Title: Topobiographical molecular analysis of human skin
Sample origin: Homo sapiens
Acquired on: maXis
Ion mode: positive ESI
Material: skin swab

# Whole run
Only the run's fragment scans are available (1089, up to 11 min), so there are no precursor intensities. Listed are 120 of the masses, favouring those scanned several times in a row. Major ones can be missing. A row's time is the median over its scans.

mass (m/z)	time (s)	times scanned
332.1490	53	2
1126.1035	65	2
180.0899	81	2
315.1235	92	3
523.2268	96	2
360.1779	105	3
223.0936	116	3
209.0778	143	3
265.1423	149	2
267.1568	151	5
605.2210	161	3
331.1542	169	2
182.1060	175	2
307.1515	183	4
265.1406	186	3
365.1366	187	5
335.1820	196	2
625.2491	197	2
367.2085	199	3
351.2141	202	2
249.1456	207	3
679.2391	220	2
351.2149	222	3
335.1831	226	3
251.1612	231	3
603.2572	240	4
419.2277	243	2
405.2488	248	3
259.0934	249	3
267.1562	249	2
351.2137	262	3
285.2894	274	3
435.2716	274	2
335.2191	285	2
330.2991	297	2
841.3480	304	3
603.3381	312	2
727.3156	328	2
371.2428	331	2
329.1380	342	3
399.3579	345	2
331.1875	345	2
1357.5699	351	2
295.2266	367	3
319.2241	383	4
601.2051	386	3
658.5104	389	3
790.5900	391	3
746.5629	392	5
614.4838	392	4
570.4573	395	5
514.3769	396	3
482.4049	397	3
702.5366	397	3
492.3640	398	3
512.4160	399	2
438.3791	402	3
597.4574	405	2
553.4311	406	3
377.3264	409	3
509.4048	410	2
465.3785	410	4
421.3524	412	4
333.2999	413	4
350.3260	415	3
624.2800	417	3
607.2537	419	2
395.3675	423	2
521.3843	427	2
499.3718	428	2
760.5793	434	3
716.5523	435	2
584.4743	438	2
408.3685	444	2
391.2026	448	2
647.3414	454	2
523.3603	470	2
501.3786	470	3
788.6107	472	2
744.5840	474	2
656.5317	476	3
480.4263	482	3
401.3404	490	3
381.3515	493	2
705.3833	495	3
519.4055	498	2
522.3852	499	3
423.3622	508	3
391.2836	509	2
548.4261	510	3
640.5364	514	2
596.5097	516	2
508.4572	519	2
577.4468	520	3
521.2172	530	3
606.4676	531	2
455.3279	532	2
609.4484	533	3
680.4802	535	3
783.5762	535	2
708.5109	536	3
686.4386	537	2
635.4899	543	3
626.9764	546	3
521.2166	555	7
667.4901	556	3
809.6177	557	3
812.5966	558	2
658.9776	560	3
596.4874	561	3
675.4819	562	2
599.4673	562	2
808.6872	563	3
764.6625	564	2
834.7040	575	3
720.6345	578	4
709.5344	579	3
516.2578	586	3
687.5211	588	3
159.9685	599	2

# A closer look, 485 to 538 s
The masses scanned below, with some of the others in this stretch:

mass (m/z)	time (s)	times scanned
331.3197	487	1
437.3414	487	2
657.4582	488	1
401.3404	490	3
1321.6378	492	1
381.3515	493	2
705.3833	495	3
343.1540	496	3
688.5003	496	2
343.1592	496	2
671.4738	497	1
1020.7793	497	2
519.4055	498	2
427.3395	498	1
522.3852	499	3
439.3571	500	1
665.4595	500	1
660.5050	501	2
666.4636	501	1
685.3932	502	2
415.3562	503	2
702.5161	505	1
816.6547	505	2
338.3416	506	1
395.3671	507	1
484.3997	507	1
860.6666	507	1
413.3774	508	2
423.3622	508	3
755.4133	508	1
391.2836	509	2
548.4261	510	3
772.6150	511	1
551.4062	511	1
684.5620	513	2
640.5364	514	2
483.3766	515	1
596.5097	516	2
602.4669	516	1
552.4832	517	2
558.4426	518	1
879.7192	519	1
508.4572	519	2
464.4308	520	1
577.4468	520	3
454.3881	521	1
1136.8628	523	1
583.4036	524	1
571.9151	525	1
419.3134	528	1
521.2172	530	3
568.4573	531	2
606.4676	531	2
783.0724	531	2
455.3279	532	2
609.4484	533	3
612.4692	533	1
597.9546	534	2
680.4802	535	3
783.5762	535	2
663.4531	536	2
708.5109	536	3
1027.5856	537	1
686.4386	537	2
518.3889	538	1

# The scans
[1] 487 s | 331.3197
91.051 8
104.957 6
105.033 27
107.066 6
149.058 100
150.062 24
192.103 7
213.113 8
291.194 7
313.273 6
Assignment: Best ion formula, uncertain: C20H43O3+. A better scan would help confirm this.

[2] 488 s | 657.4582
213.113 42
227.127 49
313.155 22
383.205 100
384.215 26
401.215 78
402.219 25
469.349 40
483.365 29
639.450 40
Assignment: Best ion formula, uncertain: C36H65O10+.
Assigned peaks:
- 213.113 = C11H17O4+
- 227.127 = C12H19O4+
- 313.155 = C23H21O+
- 383.205 = C20H31O7+
- 401.215 = C20H33O8+
- 469.349 = C27H49O6+ (C9H16O4 lost)
- 483.365 = C28H51O6+ (C8H14O4 lost)
- 639.450 = C36H63O9+ (H2O lost)

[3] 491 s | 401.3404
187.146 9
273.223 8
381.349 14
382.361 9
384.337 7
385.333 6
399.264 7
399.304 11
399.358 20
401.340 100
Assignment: Best ion formula, uncertain: C27H45O2+. A better scan would help confirm this.

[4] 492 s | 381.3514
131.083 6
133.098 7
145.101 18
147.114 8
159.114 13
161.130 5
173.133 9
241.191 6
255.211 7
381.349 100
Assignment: Ion formula C28H45+; adduct and structure open. Likely class: Steroids and steroid derivatives.
Assigned peaks:
- 145.101 = C11H13+
- 147.114 = C11H15+
- 159.114 = C12H15+
- 161.130 = C12H17+
- 173.133 = C13H17+
- 255.211 = C19H27+ (C9H18 lost)
- 381.349 = C28H45+ (precursor)

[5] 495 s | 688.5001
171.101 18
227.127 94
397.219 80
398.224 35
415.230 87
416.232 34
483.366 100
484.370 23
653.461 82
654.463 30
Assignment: Best ion formula, uncertain: C37H70NO10+.
Assigned peaks:
- 171.101 = C9H15O3+
- 227.127 = C12H19O4+
- 415.230 = C21H35O8+
- 483.366 = C28H51O6+
- 653.461 = C37H65O9+ (H2O + NH3 lost)

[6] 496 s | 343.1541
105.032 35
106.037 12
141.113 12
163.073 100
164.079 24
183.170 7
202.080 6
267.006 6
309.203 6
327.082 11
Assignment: [M+H]+ of C20H22O5; a weak lead is Di(propylene glycol) dibenzoate, CC(COCC(C)OC(=O)c1ccccc1)OC(=O)c1ccccc1 or something close to it. A better scan would help confirm this.
Structure candidates for C20H22O5 [M+H]+, most likely first:
- Di(propylene glycol) dibenzoate, CC(COCC(C)OC(=O)c1ccccc1)OC(=O)c1ccccc1: 0.42
- 3-(3-benzoyloxypropoxy)propyl benzoate, O=C(OCCCOCCCOC(=O)c1ccccc1)c1ccccc1: 0.11
- 2-(2-benzoyloxypropoxy)propyl benzoate, CC(COC(=O)c1ccccc1)OCC(C)OC(=O)c1ccccc1: 0.08
- something else: 0.39
Assigned peaks:
- 105.032 = C7H5O+
- 163.073 = C10H11O2+ (C10H12O3 lost)

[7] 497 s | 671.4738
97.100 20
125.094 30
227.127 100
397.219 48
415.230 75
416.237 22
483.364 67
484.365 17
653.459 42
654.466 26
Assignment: Best ion formula, uncertain: C37H67O10+.
Assigned peaks:
- 97.100 = C7H13+
- 125.094 = C8H13O+
- 227.127 = C12H19O4+
- 397.219 = C21H33O7+
- 415.230 = C21H35O8+
- 483.364 = C28H51O6+ (C9H16O4 lost)
- 653.459 = C37H65O9+ (H2O lost)

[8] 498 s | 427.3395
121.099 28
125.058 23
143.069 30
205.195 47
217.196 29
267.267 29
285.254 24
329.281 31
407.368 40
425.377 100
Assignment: Best ion formula, uncertain: C25H47O5+. This ion alone may not settle the call.
Assigned peaks:
- 121.099 = C9H13+
- 125.058 = C7H9O2+
- 143.069 = C7H11O3+
- 205.195 = C15H25+
- 217.196 = C16H25+
- 267.267 = C18H35O+ (C7H12O4 lost)
- 329.281 = C23H37O+

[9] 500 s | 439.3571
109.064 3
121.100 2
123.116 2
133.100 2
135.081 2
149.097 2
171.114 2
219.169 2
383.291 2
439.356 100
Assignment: Best ion formula, uncertain: C30H47O2+.
Assigned peaks:
- 109.064 = C7H9O+
- 121.100 = C9H13+
- 123.116 = C9H15+
- 133.100 = C10H13+
- 135.081 = C9H11O+
- 149.097 = C10H13O+
- 171.114 = C13H15+
- 383.291 = C26H39O2+ (C4H8 lost)
- 439.356 = C30H47O2+ (precursor)

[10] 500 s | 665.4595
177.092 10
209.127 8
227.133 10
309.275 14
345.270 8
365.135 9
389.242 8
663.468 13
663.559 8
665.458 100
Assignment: Ion formula C36H66NaO9+; adduct and structure open. This ion alone may not settle the call.

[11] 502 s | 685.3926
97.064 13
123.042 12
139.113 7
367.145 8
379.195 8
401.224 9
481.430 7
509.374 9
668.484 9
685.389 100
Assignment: Best ion formula, uncertain: C37H58NaO10+. This ion alone may not settle the call.
Assigned peaks:
- 97.064 = C6H9O+
- 401.224 = C22H34NaO5+
- 685.389 = C37H58NaO10+ (precursor)

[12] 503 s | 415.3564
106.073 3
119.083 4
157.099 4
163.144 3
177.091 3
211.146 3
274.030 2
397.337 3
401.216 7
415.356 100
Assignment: Best ion formula, uncertain: C28H47O2+. A better scan would help confirm this.

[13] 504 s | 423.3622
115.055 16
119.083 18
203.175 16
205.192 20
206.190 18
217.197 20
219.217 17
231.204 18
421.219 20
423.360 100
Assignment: Best ion formula, uncertain: C30H47O+. A better scan would help confirm this.

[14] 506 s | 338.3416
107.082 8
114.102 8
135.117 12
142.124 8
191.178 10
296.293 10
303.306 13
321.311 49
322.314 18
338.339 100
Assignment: Best ion formula, uncertain: C22H44NO+.

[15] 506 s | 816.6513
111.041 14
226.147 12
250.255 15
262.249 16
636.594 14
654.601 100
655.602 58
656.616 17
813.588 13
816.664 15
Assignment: Tentatively the lipid HexCer 40:1;O4 (C46H89NO10, [M+H]+).
Assigned peaks:
- 262.249 = C18H32N+
- 636.594 = C40H78NO4+ (C6H12O6 lost)
- 654.601 = C40H80NO5+ (C6H10O5 lost)
- 655.602 = C44H79O3+
- 656.616 = C40H82NO5+ (C6H8O5 lost)

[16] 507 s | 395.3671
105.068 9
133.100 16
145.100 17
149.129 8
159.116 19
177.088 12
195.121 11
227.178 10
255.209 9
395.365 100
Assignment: Best ion formula, uncertain: C29H47+. A better scan would help confirm this.
Assigned peaks:
- 105.068 = C8H9+
- 133.100 = C10H13+
- 145.100 = C11H13+
- 159.116 = C12H15+
- 227.178 = C17H23+ (C12H24 lost)
- 255.209 = C19H27+ (C10H20 lost)
- 395.365 = C29H47+ (precursor)

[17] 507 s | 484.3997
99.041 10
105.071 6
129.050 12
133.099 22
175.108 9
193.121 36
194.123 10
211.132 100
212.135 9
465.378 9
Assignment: Ion C28H54NO5+, likely [M+NH4]+ of C28H50O5; structure open. A better scan would help confirm this.
Assigned peaks:
- 105.071 = C8H9+
- 133.099 = C10H13+
- 193.121 = C12H17O2+
- 211.132 = C12H19O3+

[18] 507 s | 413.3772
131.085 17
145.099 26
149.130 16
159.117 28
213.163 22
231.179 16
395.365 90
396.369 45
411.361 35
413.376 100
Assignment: Best ion formula, uncertain: C29H49O+.
Assigned peaks:
- 131.085 = C10H11+
- 145.099 = C11H13+
- 149.130 = C11H17+
- 159.117 = C12H15+
- 213.163 = C16H21+
- 395.365 = C29H47+ (H2O lost)
- 413.376 = C29H49O+ (precursor)

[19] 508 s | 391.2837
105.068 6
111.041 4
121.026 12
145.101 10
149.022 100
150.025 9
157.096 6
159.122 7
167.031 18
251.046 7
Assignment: Ion C24H39O4+, likely [M+H]+ of C24H38O4; structure open. Likely class: Benzene and substituted derivatives.
Assigned peaks:
- 105.068 = C8H9+
- 121.026 = C7H5O2+
- 145.101 = C11H13+
- 149.022 = C8H5O3+
- 167.031 = C8H7O4+

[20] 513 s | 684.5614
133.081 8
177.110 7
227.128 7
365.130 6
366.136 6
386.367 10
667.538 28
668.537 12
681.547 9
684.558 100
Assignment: Best ion formula, uncertain: C36H78NO10+. This spectrum alone may not be enough to confirm it.

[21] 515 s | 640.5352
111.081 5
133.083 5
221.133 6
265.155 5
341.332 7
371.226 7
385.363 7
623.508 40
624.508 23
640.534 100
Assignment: Best ion formula, uncertain: C34H74NO9+. A better scan would help confirm this.
Assigned peaks:
- 111.081 = C7H11O+
- 221.133 = C17H17+
- 371.226 = C16H35O9+
- 623.508 = C34H71O9+ (NH3 lost)
- 624.508 = C33H70NO9+ (CH4 lost)
- 640.534 = C34H74NO9+ (precursor)

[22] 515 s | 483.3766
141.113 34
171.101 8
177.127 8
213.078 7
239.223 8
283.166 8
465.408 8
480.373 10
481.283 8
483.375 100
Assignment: Best ion formula, uncertain: C27H51N2O5+. This ion alone may not settle the call.
Assigned peaks:
- 171.101 = C9H15O3+
- 177.127 = C12H17O+
- 283.166 = C14H23N2O4+
- 483.375 = C27H51N2O5+ (precursor)

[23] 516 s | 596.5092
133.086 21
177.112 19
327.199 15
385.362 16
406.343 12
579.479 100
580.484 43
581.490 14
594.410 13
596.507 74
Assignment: Ion C32H70NO8+, likely [M+NH4]+ of C32H66O8; structure open. Likely class: Organooxygen compounds. A better scan would help confirm this.
Structure candidates for C32H66O8 [M+NH4]+, most likely first:
- CCCCCCCCCCCCCCCCCCOCCOCCOCCOCCOCCOCCOCCO: 0.38
- something else: 0.62
Assigned peaks:
- 327.199 = C14H31O8+
- 579.479 = C32H67O8+ (NH3 lost)
- 596.507 = C32H70NO8+ (precursor)

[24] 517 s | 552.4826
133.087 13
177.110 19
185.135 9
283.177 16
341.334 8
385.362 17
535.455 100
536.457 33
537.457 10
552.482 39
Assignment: Ion C30H66NO7+, likely [M+NH4]+ of C30H62O7; structure open. Likely class: Organooxygen compounds. A better scan would help confirm this.
Structure candidates for C30H62O7 [M+NH4]+, most likely first:
- CCCCCCCCCCCCCCCCCCOCCOCCOCCOCCOCCOCCO: 0.44
- something else: 0.56
Assigned peaks:
- 535.455 = C30H63O7+ (NH3 lost)
- 552.482 = C30H66NO7+ (precursor)

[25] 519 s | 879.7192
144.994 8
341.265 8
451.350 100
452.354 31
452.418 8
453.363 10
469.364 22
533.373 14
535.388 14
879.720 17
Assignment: Best ion formula, uncertain: C58H96NaO4+. A better scan would help confirm this.
Assigned peaks:
- 453.363 = C29H50NaO2+
- 535.388 = C37H52NaO+
- 879.720 = C58H96NaO4+ (precursor)

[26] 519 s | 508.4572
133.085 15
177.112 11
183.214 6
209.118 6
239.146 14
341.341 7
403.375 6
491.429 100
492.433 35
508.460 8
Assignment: Ion C28H62NO6+, likely [M+NH4]+ of C28H58O6; structure open. Likely class: Organooxygen compounds. A better scan would help confirm this.
Structure candidates for C28H58O6 [M+NH4]+, most likely first:
- 2-[2-[2-[2-(2-octadecoxyethoxy)ethoxy]ethoxy]ethoxy]ethanol, CCCCCCCCCCCCCCCCCCOCCOCCOCCOCCOCCO: 0.36
- something else: 0.64
Assigned peaks:
- 239.146 = C10H23O6+
- 403.375 = C24H51O4+ (C4H11NO2 lost)
- 491.429 = C28H59O6+ (NH3 lost)

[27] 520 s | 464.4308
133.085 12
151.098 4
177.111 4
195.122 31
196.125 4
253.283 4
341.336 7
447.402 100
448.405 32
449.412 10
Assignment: [M+NH4]+ of C26H54O5; a weak lead is 2-[2-[2-(2-octadecoxyethoxy)ethoxy]ethoxy]ethanol, CCCCCCCCCCCCCCCCCCOCCOCCOCCOCCO or something close to it. Likely class: Organooxygen compounds.
Assigned peaks:
- 195.122 = C8H19O5+
- 447.402 = C26H55O5+ (NH3 lost)

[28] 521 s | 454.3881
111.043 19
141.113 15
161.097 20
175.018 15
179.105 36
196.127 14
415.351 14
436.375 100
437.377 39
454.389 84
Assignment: Best ion formula, uncertain: C27H52NO4+. A better scan would help confirm this.
Assigned peaks:
- 111.043 = C6H7O2+
- 161.097 = C11H13O+
- 179.105 = C11H15O2+
- 436.375 = C27H50NO3+ (H2O lost)
- 454.389 = C27H52NO4+ (precursor)

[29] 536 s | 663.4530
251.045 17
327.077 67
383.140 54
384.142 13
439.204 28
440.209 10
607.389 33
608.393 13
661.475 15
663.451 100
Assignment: Ion formula C42H64O4P+; adduct and structure open. Likely class: Organic phosphoric acids and derivatives.
Structure candidates for C42H63O4P [M+H]+, most likely first:
- Tris(2,4-di-tert-butylphenyl)phosphate, CC(C)(C)c1ccc(OP(=O)(Oc2ccc(C(C)(C)C)cc2C(C)(C)C)Oc2ccc(C(C)(C)C)cc2C(C)(C)C)c(C(C)(C)C)c1: 0.10
- tris(2,6-ditert-butylphenyl) phosphate, CC(C)(C)c1cccc(C(C)(C)C)c1OP(=O)(Oc1c(C(C)(C)C)cccc1C(C)(C)C)Oc1c(C(C)(C)C)cccc1C(C)(C)C: 0.03
- tris[2-(2,4,4-trimethylpentan-2-yl)phenyl] phosphate, CC(C)(C)CC(C)(C)c1ccccc1OP(=O)(Oc1ccccc1C(C)(C)CC(C)(C)C)Oc1ccccc1C(C)(C)CC(C)(C)C: 0.03
- something else: 0.84
Assigned peaks:
- 383.140 = C22H24O4P+
- 439.204 = C26H32O4P+
- 607.389 = C38H56O4P+ (C4H8 lost)
- 663.451 = C42H64O4P+ (precursor)

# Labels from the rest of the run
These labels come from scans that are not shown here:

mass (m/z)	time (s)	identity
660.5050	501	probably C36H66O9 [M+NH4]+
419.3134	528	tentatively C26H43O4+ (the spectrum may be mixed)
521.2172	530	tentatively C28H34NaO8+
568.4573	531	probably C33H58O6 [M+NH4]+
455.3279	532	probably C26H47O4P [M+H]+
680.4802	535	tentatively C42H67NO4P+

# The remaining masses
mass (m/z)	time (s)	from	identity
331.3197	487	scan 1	tentatively C20H43O3+
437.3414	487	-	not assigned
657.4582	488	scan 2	tentatively C36H65O10+
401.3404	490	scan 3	tentatively C27H45O2+
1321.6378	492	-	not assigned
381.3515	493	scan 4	C28H45+
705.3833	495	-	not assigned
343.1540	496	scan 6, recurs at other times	tentatively Di(propylene glycol) dibenzoate or an isomer, C20H22O5 [M+H]+, usually a lab contaminant (perhaps background, or a peak's tail)
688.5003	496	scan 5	tentatively C37H70NO10+
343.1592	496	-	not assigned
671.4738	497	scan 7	tentatively C37H67O10+
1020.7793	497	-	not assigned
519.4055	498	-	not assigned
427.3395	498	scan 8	tentatively C25H47O5+
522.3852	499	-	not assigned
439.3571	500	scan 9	tentatively C30H47O2+
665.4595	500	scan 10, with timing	probably [M+Na]+ of the molecule that gives 660.5050 (C36H66O9)
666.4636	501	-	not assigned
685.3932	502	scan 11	tentatively C37H58NaO10+
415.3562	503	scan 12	tentatively C28H47O2+
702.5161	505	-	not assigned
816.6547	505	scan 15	tentatively HexCer 40:1;O4, C46H89NO10 [M+H]+
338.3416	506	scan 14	tentatively C22H44NO+
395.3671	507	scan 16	tentatively C29H47+
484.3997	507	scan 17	probably C28H50O5 [M+NH4]+
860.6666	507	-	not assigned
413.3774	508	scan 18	tentatively C29H49O+
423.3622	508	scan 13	tentatively C30H47O+
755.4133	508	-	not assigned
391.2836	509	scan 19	probably C24H38O4 [M+H]+
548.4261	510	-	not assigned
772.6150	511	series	likely an ethoxylated polymer, in a series with steps of C2H4O
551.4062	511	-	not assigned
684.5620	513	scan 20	tentatively C36H78NO10+, in a PEG-type series, so probably a contaminant
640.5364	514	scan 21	tentatively C34H74NO9+, in a PEG-type series, so probably a contaminant
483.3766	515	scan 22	tentatively C27H51N2O5+
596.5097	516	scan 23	probably C32H66O8 [M+NH4]+, in a PEG-type series, so probably a contaminant
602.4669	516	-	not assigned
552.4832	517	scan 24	probably C30H62O7 [M+NH4]+, in a PEG-type series, so probably a contaminant
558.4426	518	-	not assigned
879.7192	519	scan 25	tentatively C58H96NaO4+
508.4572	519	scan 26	probably C28H58O6 [M+NH4]+, in a PEG-type series, so probably a contaminant
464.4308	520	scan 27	tentatively 2-[2-[2-(2-octadecoxyethoxy)ethoxy]ethoxy]ethanol or an isomer, C26H54O5 [M+NH4]+, usually a lab contaminant
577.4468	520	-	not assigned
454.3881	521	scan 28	tentatively C27H52NO4+
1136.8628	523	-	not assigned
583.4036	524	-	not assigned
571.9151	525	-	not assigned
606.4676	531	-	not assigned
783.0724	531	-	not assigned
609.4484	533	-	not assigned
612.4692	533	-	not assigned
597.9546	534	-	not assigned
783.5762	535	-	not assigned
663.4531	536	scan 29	C42H64O4P+
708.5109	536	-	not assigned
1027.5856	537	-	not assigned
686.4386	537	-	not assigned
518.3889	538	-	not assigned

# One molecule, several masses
- At 501 s, 2 masses probably come from one molecule, C36H66O9: 660.5050 [M+NH4]+ and 665.4595 [M+Na]+.